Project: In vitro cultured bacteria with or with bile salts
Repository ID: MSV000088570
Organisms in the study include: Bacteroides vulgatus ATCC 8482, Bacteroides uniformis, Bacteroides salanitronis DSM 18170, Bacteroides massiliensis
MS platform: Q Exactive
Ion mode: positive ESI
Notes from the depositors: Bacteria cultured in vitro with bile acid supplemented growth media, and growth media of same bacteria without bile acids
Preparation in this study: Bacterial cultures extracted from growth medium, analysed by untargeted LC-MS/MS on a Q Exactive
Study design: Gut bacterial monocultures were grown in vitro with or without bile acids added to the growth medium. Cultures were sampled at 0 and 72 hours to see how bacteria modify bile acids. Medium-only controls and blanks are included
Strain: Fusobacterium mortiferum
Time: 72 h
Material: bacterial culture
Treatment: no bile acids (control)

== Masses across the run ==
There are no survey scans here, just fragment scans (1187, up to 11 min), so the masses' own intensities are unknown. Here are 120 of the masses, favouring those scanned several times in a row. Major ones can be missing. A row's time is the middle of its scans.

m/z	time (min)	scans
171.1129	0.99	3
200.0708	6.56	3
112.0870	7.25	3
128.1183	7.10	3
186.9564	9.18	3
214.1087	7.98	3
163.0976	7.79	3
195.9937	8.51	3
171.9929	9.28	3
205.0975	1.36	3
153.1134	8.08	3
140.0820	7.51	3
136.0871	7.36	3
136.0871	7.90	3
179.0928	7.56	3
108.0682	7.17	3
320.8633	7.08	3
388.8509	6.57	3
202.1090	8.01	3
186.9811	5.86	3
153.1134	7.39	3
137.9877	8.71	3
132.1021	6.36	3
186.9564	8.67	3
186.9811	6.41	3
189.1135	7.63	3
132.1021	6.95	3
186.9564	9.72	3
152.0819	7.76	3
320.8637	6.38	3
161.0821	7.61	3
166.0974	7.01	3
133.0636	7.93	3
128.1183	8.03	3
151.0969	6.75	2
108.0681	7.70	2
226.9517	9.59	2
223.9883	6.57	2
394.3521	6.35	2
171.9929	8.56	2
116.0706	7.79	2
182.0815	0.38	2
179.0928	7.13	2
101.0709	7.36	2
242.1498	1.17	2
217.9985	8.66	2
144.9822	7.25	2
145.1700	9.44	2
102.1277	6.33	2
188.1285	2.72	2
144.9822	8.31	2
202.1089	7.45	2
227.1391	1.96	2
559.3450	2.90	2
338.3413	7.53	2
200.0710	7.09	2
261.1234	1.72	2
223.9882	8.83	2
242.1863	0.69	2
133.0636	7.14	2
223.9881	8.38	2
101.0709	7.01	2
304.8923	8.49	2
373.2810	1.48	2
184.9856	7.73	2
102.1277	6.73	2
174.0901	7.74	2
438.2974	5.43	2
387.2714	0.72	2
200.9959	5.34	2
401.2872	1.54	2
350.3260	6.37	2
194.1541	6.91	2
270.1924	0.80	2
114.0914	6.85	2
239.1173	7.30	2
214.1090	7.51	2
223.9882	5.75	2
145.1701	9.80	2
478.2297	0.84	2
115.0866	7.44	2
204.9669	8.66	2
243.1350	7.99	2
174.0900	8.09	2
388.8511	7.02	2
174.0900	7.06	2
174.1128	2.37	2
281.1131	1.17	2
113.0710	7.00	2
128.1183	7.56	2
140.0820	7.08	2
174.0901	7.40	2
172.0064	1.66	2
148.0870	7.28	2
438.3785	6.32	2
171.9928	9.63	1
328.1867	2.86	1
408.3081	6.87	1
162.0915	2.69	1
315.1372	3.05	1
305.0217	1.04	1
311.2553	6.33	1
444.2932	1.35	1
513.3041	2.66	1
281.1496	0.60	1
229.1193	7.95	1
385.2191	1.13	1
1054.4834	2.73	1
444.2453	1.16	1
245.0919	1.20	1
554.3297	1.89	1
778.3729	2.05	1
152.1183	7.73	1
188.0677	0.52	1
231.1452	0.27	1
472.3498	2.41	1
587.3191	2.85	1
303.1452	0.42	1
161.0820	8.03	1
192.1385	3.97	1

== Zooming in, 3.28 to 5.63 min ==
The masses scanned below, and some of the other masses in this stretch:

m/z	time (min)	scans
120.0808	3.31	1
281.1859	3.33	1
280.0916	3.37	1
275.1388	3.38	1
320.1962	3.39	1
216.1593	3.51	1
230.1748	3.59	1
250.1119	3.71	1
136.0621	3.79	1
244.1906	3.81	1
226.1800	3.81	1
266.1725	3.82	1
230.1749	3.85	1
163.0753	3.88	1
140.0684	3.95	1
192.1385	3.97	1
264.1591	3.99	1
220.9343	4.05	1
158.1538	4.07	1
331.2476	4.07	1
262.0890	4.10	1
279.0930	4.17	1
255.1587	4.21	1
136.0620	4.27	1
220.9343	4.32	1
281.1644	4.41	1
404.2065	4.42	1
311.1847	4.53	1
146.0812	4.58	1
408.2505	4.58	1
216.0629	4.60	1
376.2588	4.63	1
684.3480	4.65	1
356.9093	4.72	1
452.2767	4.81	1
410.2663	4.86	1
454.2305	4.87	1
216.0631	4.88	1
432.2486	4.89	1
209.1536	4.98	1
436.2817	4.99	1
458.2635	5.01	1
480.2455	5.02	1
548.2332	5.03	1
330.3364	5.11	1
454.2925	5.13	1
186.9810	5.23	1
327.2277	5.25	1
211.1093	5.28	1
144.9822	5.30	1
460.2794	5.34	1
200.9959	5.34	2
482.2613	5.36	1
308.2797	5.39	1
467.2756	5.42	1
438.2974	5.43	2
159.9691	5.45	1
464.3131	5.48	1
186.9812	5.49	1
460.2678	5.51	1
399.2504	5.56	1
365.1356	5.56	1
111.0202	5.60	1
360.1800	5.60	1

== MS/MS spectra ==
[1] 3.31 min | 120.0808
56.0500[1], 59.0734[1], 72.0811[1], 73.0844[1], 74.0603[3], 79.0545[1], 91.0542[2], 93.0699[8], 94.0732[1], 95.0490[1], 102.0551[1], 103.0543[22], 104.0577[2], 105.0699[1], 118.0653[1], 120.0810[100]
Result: The ion is C8H10N+. (p = 1.00).
Annotated peaks: 56.0500 = C3H6N+ (loss of C5H4); 91.0542 = C7H7+ (loss of CH3N); 93.0699 = C7H9+ (loss of HCN); 103.0543 = C8H7+ (loss of NH3); 120.0810 = C8H10N+ (precursor)

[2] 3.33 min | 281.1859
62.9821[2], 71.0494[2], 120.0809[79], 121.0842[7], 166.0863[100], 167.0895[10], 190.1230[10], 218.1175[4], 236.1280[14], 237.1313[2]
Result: Likely Phe-C6:0, CCCCCC(=O)NC(Cc1ccccc1)C(=O)O (C15H21NO3, [M+NH4]+). (p = 0.75).
Annotated peaks: 120.0809 = C8H10N+ phenylalanine immonium; 166.0863 = C9H12NO2+ from *NC(Cc1ccccc1)C(=O)O; 190.1230 = C12H16NO+ (loss of C3H9NO2); 236.1280 = C13H18NO3+ (loss of C2H7N)
Candidates for C15H21NO3 [M+NH4]+, with the chance of each: Phe-C6:0, CCCCCC(=O)NC(Cc1ccccc1)C(=O)O, p=0.75; 2-(4-methylpentanoylamino)-3-phenylpropanoic acid, CC(C)CCC(=O)NC(Cc1ccccc1)C(=O)O, p=0.08; something else, p=0.17

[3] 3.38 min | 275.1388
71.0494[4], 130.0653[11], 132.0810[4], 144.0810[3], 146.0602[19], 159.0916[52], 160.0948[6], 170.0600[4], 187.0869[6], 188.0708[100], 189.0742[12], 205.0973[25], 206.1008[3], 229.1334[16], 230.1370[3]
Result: The ion is C15H19N2O3+. (p = 1.00).
Annotated peaks: 71.0494 = C4H7O+; 130.0653 = C9H8N+; 132.0810 = C9H10N+; 146.0602 = C9H8NO+; 159.0916 = C10H11N2+; 187.0869 = C11H11N2O+ (loss of C4H8O2); 188.0708 = C11H10NO2+ (loss of C4H9NO); 205.0973 = C11H13N2O2+ (loss of C4H6O); 229.1334 = C14H17N2O+ (loss of CH2O2)

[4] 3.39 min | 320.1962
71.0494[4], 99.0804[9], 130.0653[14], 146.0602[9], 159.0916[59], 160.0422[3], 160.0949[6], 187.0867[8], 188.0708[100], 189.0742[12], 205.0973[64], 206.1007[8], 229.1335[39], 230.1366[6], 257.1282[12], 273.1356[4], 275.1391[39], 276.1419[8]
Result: Ion C17H26N3O3+, likely [M+NH4]+ of C17H22N2O3; structure open. (p = 0.97).
Annotated peaks: 99.0804 = C6H11O+; 130.0653 = C9H8N+; 146.0602 = C9H8NO+; 159.0916 = C10H11N2+; 187.0867 = C11H11N2O+; 188.0708 = C11H10NO2+; 205.0973 = C11H13N2O2+; 229.1335 = C14H17N2O+ (loss of C3H9NO2); 257.1282 = C15H17N2O2+; 275.1391 = C15H19N2O3+ (loss of C2H7N)
Candidates for C17H22N2O3 [M+NH4]+, with the chance of each: 2-(hexanoylamino)-3-(1H-indol-3-yl)propanoic acid, CCCCCC(=O)NC(Cc1c[nH]c2ccccc12)C(=O)O (in silico), p=0.17; 3-(1H-indol-3-yl)-2-(3-methylpentanoylamino)propanoic acid, CCC(C)CC(=O)NC(Cc1c[nH]c2ccccc12)C(=O)O, p=0.04; 3-(1H-indol-3-yl)-2-(4-methylpentanoylamino)propanoic acid, CC(C)CCC(=O)NC(Cc1c[nH]c2ccccc12)C(=O)O (in silico), p=0.04; something else, p=0.75

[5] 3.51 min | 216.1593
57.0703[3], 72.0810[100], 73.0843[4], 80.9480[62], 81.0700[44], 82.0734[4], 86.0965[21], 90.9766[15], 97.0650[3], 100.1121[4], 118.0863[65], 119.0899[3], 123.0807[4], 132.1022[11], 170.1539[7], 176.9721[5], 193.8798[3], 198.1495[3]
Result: Ion C11H22NO3+, likely [M+H]+ of C11H21NO3; structure open. (p = 0.99).
Annotated peaks: 72.0810 = C4H10N+; 81.0700 = C6H9+; 86.0965 = C5H12N+; 100.1121 = C6H14N+; 118.0863 = C5H12NO2+ (loss of C6H10O); 132.1022 = C6H14NO2+ (loss of C5H8O); 170.1539 = C10H20NO+ (loss of CH2O2)
Candidates for C11H21NO3 [M+H]+, with the chance of each: 2-(4-methylpentanoylamino)pentanoic acid, CCCC(NC(=O)CCC(C)C)C(=O)O, p=0.18; something else, p=0.82

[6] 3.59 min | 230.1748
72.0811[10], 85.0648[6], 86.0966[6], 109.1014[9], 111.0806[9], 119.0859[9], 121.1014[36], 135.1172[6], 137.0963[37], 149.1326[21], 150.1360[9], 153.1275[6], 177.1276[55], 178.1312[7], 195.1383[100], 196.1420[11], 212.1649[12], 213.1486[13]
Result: Ion C12H24NO3+, likely [M+NH4]+ of C12H20O3; structure open. (p = 0.95). Likely class: Lactones.
Annotated peaks: 85.0648 = C5H9O+; 109.1014 = C8H13+; 111.0806 = C7H11O+; 119.0859 = C9H11+; 121.1014 = C9H13+; 135.1172 = C10H15+; 137.0963 = C9H13O+; 149.1326 = C11H17+; 153.1275 = C10H17O+ (loss of C2H7NO2); 177.1276 = C12H17O+ (loss of 2 H2O + NH3); 195.1383 = C12H19O2+ (loss of H2O + NH3); 212.1649 = C12H22NO2+ (loss of H2O); 213.1486 = C12H21O3+ (loss of NH3)

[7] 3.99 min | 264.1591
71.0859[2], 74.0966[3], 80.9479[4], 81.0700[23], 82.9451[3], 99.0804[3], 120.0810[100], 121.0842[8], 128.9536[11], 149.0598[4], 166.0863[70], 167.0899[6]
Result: Putatively Phe-C6:0 (C15H21NO3, [M+H]+): C(c1ccccc1)C(NC(=O)CCCCC)C(=O)O.
Annotated peaks: 71.0859 = C5H11+ from *CCCCC; 99.0804 = C6H11O+ from *C(=O)CCCCC; 120.0810 = C8H10N+ phenylalanine immonium; 149.0598 = C9H9O2+ from *C(Cc1ccccc1)C(=O)O; 166.0863 = C9H12NO2+ from *NC(Cc1ccccc1)C(=O)O

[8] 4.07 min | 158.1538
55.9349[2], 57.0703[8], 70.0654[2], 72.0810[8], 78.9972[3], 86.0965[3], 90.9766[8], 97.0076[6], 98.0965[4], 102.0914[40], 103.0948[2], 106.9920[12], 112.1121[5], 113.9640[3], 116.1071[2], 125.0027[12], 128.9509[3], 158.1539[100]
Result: The ion is C9H20NO+. (p = 1.00).
Annotated peaks: 57.0703 = C4H9+; 70.0654 = C4H8N+ (loss of C5H12O); 72.0810 = C4H10N+ (loss of C5H10O); 86.0965 = C5H12N+ (loss of C4H8O); 98.0965 = C6H12N+ (loss of C3H8O); 102.0914 = C5H12NO+ (loss of C4H8); 112.1121 = C7H14N+ (loss of C2H6O); 116.1071 = C6H14NO+ (loss of C3H6); 158.1539 = C9H20NO+ (precursor)

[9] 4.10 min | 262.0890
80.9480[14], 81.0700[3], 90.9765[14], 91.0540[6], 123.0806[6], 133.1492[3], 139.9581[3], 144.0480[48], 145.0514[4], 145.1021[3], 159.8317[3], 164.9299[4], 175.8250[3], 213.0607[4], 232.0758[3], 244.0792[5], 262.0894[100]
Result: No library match. Formula candidates: C14H16NO2S+ 0.67. If right, neutral C14H15NO2S, [M+H]+. Under C14H16NO2S+: assigned product ions: 244.0792 C14H14NOS+, 145.1021 C11H13+, 144.0480 C6H10NOS+, 123.0806 C8H11O+, 91.0540 C7H7+, 81.0700 C6H9+. Losses from the precursor: H2O to 244.0792.

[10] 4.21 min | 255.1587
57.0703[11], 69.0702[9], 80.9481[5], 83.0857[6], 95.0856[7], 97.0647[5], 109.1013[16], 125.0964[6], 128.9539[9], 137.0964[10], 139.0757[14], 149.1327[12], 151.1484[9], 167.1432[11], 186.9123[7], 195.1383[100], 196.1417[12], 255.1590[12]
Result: Ion C14H23O4+, likely [M+H]+ of C14H22O4; structure open. (p = 0.88).
Annotated peaks: 57.0703 = C4H9+; 69.0702 = C5H9+; 83.0857 = C6H11+; 95.0856 = C7H11+; 97.0647 = C6H9O+; 109.1013 = C8H13+; 125.0964 = C8H13O+; 137.0964 = C9H13O+; 139.0757 = C8H11O2+; 149.1327 = C11H17+; 151.1484 = C11H19+; 167.1432 = C11H19O+ (loss of C3H4O3); 195.1383 = C12H19O2+ (loss of C2H4O2); 255.1590 = C14H23O4+ (precursor)

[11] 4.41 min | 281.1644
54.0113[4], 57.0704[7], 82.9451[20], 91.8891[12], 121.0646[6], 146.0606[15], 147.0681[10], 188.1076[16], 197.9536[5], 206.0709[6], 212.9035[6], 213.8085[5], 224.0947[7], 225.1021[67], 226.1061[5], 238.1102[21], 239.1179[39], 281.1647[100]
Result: Ion formula probably C18H21N2O+. (p = 0.73).
Annotated peaks: 57.0704 = C4H9+; 121.0646 = C8H9O+; 146.0606 = C9H8NO+; 147.0681 = C9H9NO+•; 188.1076 = C12H14NO+ (loss of C6H7N); 225.1021 = C14H13N2O+ (loss of C4H8); 238.1102 = C15H14N2O+•; 239.1179 = C15H15N2O+ (loss of C3H6); 281.1647 = C18H21N2O+ (precursor)

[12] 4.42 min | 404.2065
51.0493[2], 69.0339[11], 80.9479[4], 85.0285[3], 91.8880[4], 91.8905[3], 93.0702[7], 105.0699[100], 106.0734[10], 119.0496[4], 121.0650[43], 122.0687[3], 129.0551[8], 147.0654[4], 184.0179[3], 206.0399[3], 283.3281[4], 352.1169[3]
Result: Ion C22H30NO6+, likely [M+NH4]+ of C22H26O6; structure open. (p = 0.95).
Annotated peaks: 69.0339 = C4H5O+; 93.0702 = C7H9+; 105.0699 = C8H9+; 121.0650 = C8H9O+; 129.0551 = C6H9O3+
Candidates for C22H26O6 [M+NH4]+, with the chance of each: Cc1ccc(C2OC3COC(c4ccc(C)cc4)OC3C(C(O)CO)O2)cc1, p=0.47; Cc1ccc(C2OCC(C(O)C(O)C3COC(c4ccc(C)cc4)O3)O2)cc1, p=0.09; Cc1ccccc1C1OC2COC(c3ccccc3C)OC2C(C(O)CO)O1, p=0.04; Cc1ccc(C2OCC(C3OC(c4ccc(C)cc4)OC3C(O)CO)O2)cc1, p=0.03; something else, p=0.37

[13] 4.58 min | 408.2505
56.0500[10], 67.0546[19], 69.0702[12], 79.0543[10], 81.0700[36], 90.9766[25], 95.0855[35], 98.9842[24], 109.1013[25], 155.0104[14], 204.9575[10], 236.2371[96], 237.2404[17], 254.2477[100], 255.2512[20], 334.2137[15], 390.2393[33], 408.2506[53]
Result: A weak lead: LPE O-14:2, C19H38NO6P, [M+H]+. (p = 0.56).
Annotated peaks: 56.0500 = C3H6N+; 67.0546 = C5H7+; 69.0702 = C5H9+; 79.0543 = C6H7+; 81.0700 = C6H9+; 95.0855 = C7H11+; 98.9842 = H4O4P+; 109.1013 = C8H13+; 155.0104 = C3H8O5P+; 236.2371 = C16H30N+; 254.2477 = C16H32NO+; 334.2137 = C16H33NO4P+ (loss of C3H6O2); 390.2393 = C19H37NO5P+ (loss of H2O); 408.2506 = C19H39NO6P+ (precursor)

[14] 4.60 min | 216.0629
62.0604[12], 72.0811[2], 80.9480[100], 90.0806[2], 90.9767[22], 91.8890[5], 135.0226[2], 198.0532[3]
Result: Ion formula probably C5H15NO6P+. Some main peaks are unassigned, so the spectrum may be mixed.

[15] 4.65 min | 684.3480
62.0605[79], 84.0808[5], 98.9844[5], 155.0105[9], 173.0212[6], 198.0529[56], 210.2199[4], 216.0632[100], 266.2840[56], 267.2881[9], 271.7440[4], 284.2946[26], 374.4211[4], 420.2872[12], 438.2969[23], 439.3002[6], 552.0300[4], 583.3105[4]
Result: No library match. No formula scored well. Low-mass fragments fit 84.0808 C5H10N+, 62.0605 C2H8NO+.

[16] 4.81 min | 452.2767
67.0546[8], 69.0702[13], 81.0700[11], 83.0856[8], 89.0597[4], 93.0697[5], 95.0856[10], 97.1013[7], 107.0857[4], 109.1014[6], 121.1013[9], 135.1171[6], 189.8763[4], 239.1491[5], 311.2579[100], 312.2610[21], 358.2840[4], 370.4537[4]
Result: Lipid: LPE 16:1 (C21H42NO7P, [M+H]+). Double-bond position and branching are not determined.
Annotated peaks: 67.0546 = C5H7+; 69.0702 = C5H9+; 81.0700 = C6H9+; 83.0856 = C6H11+; 93.0697 = C7H9+; 95.0856 = C7H11+; 97.1013 = C7H13+; 109.1014 = C8H13+; 121.1013 = C9H13+; 135.1171 = C10H15+; 311.2579 = C19H35O3+

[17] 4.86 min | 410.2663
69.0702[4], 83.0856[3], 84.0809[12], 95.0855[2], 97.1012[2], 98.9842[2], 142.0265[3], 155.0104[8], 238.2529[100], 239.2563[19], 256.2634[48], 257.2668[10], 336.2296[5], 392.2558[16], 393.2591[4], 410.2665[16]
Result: Lipid LPE O-14:1 (C19H40NO6P, [M+H]+); chains and positions are not fixed. (p = 0.94).
Annotated peaks: 84.0809 = C5H10N+; 155.0104 = C3H8O5P+; 238.2529 = C16H32N+; 256.2634 = C16H34NO+; 336.2296 = C16H35NO4P+ (loss of C3H6O2); 392.2558 = C19H39NO5P+ (loss of H2O); 410.2665 = C19H41NO6P+ (precursor)

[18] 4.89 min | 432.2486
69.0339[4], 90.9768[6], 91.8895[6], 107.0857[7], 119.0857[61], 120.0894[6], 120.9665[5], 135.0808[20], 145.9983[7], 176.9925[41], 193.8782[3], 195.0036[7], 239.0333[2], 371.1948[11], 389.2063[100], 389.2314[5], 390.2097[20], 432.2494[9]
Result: Appears at about the same time as scan 17, and the two masses fit one molecule, C19H40NO6P, as [M+H]+ there and [M+Na]+ here. Probably LPE O-14:1, C19H40NO6P, as [M+Na]+. Another ion of the same compound would help confirm this. (p = 0.88).
Annotated peaks: 107.0857 = C8H11+; 119.0857 = C9H11+; 135.0808 = C9H11O+; 145.9983 = C2H6NNaO3P+; 176.9925 = C3H7NaO5P+; 195.0036 = C3H9NaO6P+; 371.1948 = C17H33NaO5P+ (loss of C2H7NO); 389.2063 = C17H35NaO6P+ (loss of C2H5N); 432.2494 = C19H40NNaO6P+ (precursor)

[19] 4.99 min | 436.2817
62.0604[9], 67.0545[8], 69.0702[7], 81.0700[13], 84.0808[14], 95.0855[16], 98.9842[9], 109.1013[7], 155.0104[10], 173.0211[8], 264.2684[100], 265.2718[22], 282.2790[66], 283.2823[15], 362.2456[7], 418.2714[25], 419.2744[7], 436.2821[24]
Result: Probably LPE O-16:2, C21H42NO6P, as [M+H]+. (p = 0.75).
Annotated peaks: 62.0604 = C2H8NO+; 67.0545 = C5H7+; 69.0702 = C5H9+; 81.0700 = C6H9+; 84.0808 = C5H10N+; 95.0855 = C7H11+; 98.9842 = H4O4P+; 109.1013 = C8H13+; 155.0104 = C3H8O5P+; 173.0211 = C3H10O6P+; 264.2684 = C18H34N+; 282.2790 = C18H36NO+; 362.2456 = C18H37NO4P+ (loss of C3H6O2); 418.2714 = C21H41NO5P+ (loss of H2O); 436.2821 = C21H43NO6P+ (precursor)

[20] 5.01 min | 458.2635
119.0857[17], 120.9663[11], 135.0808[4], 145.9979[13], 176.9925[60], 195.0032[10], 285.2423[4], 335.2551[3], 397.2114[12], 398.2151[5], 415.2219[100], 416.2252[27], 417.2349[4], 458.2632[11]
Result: Appears at about the same time as scan 19, and together they fit one molecule, C21H42NO6P, as [M+H]+ there and [M+Na]+ here. A weak lead: LPE O-16:2, C21H42NO6P, [M+Na]+. (p = 0.55).
Annotated peaks: 119.0857 = C9H11+; 135.0808 = C9H11O+; 145.9979 = C2H6NNaO3P+; 176.9925 = C3H7NaO5P+; 195.0032 = C3H9NaO6P+; 397.2114 = C19H35NaO5P+ (loss of C2H7NO); 415.2219 = C19H37NaO6P+ (loss of C2H5N); 458.2632 = C21H42NNaO6P+ (precursor)

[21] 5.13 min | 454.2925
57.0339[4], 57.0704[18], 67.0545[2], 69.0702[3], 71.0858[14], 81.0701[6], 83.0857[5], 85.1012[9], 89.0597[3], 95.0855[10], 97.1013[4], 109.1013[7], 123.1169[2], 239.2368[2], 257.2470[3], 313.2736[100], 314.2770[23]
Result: Level 3: LPE 16:0 | C21H44NO7P | [M+H]+. The spectrum gives chain length, not branching or attachment site.
Annotated peaks: 57.0704 = C4H9+; 71.0858 = C5H11+; 81.0701 = C6H9+; 83.0857 = C6H11+; 85.1012 = C6H13+; 95.0855 = C7H11+; 109.1013 = C8H13+; 313.2736 = C19H37O3+

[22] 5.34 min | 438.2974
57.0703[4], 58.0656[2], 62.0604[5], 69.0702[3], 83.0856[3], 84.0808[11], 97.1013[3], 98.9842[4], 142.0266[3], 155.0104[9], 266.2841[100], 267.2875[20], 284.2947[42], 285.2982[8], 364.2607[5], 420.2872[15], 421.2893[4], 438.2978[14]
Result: LPE O-16:1, C21H44NO6P, [M+H]+ (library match). Double-bond position and branching are not determined.
Annotated peaks: 83.0856 = C6H11+; 84.0808 = C5H10N+; 97.1013 = C7H13+; 98.9842 = H4O4P+; 142.0266 = C2H9NO4P+; 155.0104 = C3H8O5P+; 266.2841 = C18H36N+; 284.2947 = C18H38NO+; 364.2607 = C18H39NO4P+ (loss of C3H6O2); 420.2872 = C21H43NO5P+ (loss of H2O); 438.2978 = C21H45NO6P+ (precursor)

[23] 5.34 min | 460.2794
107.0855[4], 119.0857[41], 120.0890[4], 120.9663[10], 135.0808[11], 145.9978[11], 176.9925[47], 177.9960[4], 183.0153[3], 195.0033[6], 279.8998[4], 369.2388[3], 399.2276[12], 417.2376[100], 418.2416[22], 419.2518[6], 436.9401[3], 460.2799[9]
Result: A weak lead: LPE O-16:1, C21H44NO6P, [M+Na]+. (p = 0.52).
Annotated peaks: 107.0855 = C8H11+; 119.0857 = C9H11+; 135.0808 = C9H11O+; 145.9978 = C2H6NNaO3P+; 176.9925 = C3H7NaO5P+; 195.0033 = C3H9NaO6P+; 399.2276 = C19H37NaO5P+ (loss of C2H7NO); 417.2376 = C19H39NaO6P+ (loss of C2H5N); 419.2518 = C19H41NaO6P+ (loss of C2H3N); 460.2799 = C21H44NNaO6P+ (precursor)

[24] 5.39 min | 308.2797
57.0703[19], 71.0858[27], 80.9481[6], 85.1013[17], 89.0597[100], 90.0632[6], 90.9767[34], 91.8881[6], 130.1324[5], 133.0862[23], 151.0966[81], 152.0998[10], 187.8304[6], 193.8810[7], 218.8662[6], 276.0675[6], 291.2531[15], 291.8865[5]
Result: Ion C16H38NO4+, likely [M+NH4]+ of C16H34O4; structure open. (p = 0.97).
Annotated peaks: 57.0703 = C4H9+; 71.0858 = C5H11+; 85.1013 = C6H13+; 151.0966 = C6H15O4+; 291.2531 = C16H35O4+ (loss of NH3)
Candidates for C16H34O4 [M+NH4]+, with the chance of each: 2-[2-(2-decoxyethoxy)ethoxy]ethanol, CCCCCCCCCCOCCOCCOCCO, p=0.49; 2-[2-[2-(8-methylnonoxy)ethoxy]ethoxy]ethanol, CC(C)CCCCCCCOCCOCCOCCO, p=0.14; 2-[2-[2-(3-methylnonoxy)ethoxy]ethoxy]ethanol, CCCCCCC(C)CCOCCOCCOCCO, p=0.06; 2-[2-[2-(7-methylnonoxy)ethoxy]ethoxy]ethanol, CCC(C)CCCCCCOCCOCCOCCO, p=0.04; something else, p=0.27

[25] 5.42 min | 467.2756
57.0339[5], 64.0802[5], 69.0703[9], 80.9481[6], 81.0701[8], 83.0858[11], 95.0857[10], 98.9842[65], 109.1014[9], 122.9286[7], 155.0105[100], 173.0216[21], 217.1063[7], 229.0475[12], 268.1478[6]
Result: Ion C22H44O8P+, likely [M+H]+ of C22H43O8P; structure open. (p = 0.93). Likely class: Glycerophospholipids.
Annotated peaks: 57.0339 = C3H5O+; 69.0703 = C5H9+; 81.0701 = C6H9+; 83.0858 = C6H11+; 95.0857 = C7H11+; 98.9842 = H4O4P+; 109.1014 = C8H13+; 155.0105 = C3H8O5P+; 173.0216 = C3H10O6P+; 217.1063 = C10H17O5+; 229.0475 = C6H14O7P+

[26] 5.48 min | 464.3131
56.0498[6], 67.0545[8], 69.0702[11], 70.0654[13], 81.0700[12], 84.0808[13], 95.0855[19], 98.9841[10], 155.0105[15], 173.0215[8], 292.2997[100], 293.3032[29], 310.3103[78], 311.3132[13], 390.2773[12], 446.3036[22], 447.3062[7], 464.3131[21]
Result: Ion C23H47NO6P+, likely [M+H]+ of C23H46NO6P; structure open. (p = 0.97).
Annotated peaks: 56.0498 = C3H6N+; 67.0545 = C5H7+; 69.0702 = C5H9+; 70.0654 = C4H8N+; 81.0700 = C6H9+; 84.0808 = C5H10N+; 95.0855 = C7H11+; 98.9841 = H4O4P+; 155.0105 = C3H8O5P+; 173.0215 = C3H10O6P+; 292.2997 = C20H38N+; 310.3103 = C20H40NO+; 390.2773 = C20H41NO4P+ (loss of C3H6O2); 446.3036 = C23H45NO5P+ (loss of H2O); 464.3131 = C23H47NO6P+ (precursor)
Candidates for C23H46NO6P [M+H]+, with the chance of each: CCCCCC=CCC=CCCCCCCCCNCCOP(=O)(O)OCC(O)CO (in silico), p=0.13; something else, p=0.87

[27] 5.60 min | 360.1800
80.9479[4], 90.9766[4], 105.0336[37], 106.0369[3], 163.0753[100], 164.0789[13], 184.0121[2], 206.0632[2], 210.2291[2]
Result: The ion is C20H26NO5+. Another ion of the same compound would help confirm this. (p = 0.90).
Annotated peaks: 105.0336 = C7H5O+; 163.0753 = C10H11O2+

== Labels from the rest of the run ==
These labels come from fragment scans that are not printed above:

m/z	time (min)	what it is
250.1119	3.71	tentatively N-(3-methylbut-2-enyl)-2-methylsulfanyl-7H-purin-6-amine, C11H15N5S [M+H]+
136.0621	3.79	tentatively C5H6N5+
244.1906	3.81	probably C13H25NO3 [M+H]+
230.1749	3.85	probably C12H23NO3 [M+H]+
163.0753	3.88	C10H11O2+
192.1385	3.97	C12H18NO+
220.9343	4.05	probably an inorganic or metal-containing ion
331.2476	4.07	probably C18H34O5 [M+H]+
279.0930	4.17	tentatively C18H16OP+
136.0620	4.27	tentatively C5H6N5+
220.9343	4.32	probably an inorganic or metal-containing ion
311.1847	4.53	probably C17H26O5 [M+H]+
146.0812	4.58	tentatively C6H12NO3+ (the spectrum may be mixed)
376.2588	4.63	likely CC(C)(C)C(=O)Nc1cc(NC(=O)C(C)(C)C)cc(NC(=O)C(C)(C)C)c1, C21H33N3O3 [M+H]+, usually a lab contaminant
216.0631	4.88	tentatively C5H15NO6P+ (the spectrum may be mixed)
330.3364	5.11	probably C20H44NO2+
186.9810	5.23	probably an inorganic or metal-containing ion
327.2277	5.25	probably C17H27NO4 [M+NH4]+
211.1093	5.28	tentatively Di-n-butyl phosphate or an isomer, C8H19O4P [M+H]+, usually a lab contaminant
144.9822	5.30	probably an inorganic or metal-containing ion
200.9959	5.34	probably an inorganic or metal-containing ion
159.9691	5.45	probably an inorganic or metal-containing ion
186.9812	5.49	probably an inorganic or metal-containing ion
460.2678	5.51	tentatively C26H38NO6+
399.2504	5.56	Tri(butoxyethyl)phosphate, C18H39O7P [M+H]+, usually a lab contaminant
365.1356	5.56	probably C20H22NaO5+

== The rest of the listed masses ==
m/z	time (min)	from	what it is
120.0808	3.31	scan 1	C8H10N+
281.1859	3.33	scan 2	likely Phe-C6:0, C15H21NO3 [M+NH4]+
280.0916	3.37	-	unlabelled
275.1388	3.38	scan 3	C15H19N2O3+
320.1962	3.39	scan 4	probably C17H22N2O3 [M+NH4]+
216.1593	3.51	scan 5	probably C11H21NO3 [M+H]+
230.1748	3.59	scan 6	probably C12H20O3 [M+NH4]+
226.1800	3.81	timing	probably [M+H-H2O]+ of the molecule that gives 244.1906 (C13H25NO3)
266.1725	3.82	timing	probably [M+Na]+ of the molecule that gives 244.1906 (C13H25NO3)
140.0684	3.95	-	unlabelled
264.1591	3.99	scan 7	putatively Phe-C6:0, C15H21NO3 [M+H]+
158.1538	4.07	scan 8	C9H20NO+
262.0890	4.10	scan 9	unlabelled
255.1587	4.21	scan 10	probably C14H22O4 [M+H]+
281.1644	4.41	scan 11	tentatively C18H21N2O+
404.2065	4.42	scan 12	probably C22H26O6 [M+NH4]+
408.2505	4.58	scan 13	tentatively LPE O-14:2, C19H38NO6P [M+H]+
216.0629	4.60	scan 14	tentatively C5H15NO6P+ (the spectrum may be mixed)
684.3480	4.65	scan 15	unlabelled
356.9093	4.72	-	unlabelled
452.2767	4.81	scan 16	LPE 16:1, C21H42NO7P [M+H]+
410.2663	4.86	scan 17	LPE O-14:1, C19H40NO6P [M+H]+
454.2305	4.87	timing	probably [M+2Na-H]+ of the molecule that gives 410.2663 (LPE O-14:1)
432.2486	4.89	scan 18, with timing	probably [M+Na]+ of the molecule that gives 410.2663 (LPE O-14:1)
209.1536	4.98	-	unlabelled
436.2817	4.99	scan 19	likely LPE O-16:2, C21H42NO6P [M+H]+
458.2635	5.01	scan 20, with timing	probably [M+Na]+ of the molecule that gives 436.2817 (likely LPE O-16:2)
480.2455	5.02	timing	probably [M+2Na-H]+ of the molecule that gives 436.2817 (likely LPE O-16:2)
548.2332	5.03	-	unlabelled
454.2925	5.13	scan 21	LPE 16:0, C21H44NO7P [M+H]+
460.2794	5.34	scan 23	tentatively LPE O-16:1, C21H44NO6P [M+Na]+
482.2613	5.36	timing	probably [M+2Na-H]+ of the molecule that gives 438.2974 (putatively LPE O-16:1)
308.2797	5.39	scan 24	probably C16H34O4 [M+NH4]+
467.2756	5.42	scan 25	probably C22H43O8P [M+H]+
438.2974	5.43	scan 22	putatively LPE O-16:1, C21H44NO6P [M+H]+
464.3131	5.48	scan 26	probably C23H46NO6P [M+H]+
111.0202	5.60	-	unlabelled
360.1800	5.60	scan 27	probably C20H26NO5+

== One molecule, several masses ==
- At 3.81 min, 3 masses probably come from one molecule, C13H25NO3: 244.1906 [M+H]+, 266.1725 [M+Na]+ and 226.1800 [M+H-H2O]+.
- At 4.86 min, 3 masses probably come from one molecule, LPE O-14:1 (C19H40NO6P): 410.2663 [M+H]+, 432.2486 [M+Na]+ and 454.2305 [M+2Na-H]+.
- At 4.99 min, 3 masses probably come from one molecule, likely LPE O-16:2 (C21H42NO6P): 436.2817 [M+H]+, 458.2635 [M+Na]+ and 480.2455 [M+2Na-H]+.
- At 5.43 min, 2 masses probably come from one molecule, putatively LPE O-16:1 (C21H44NO6P): 438.2974 [M+H]+ and 482.2613 [M+2Na-H]+.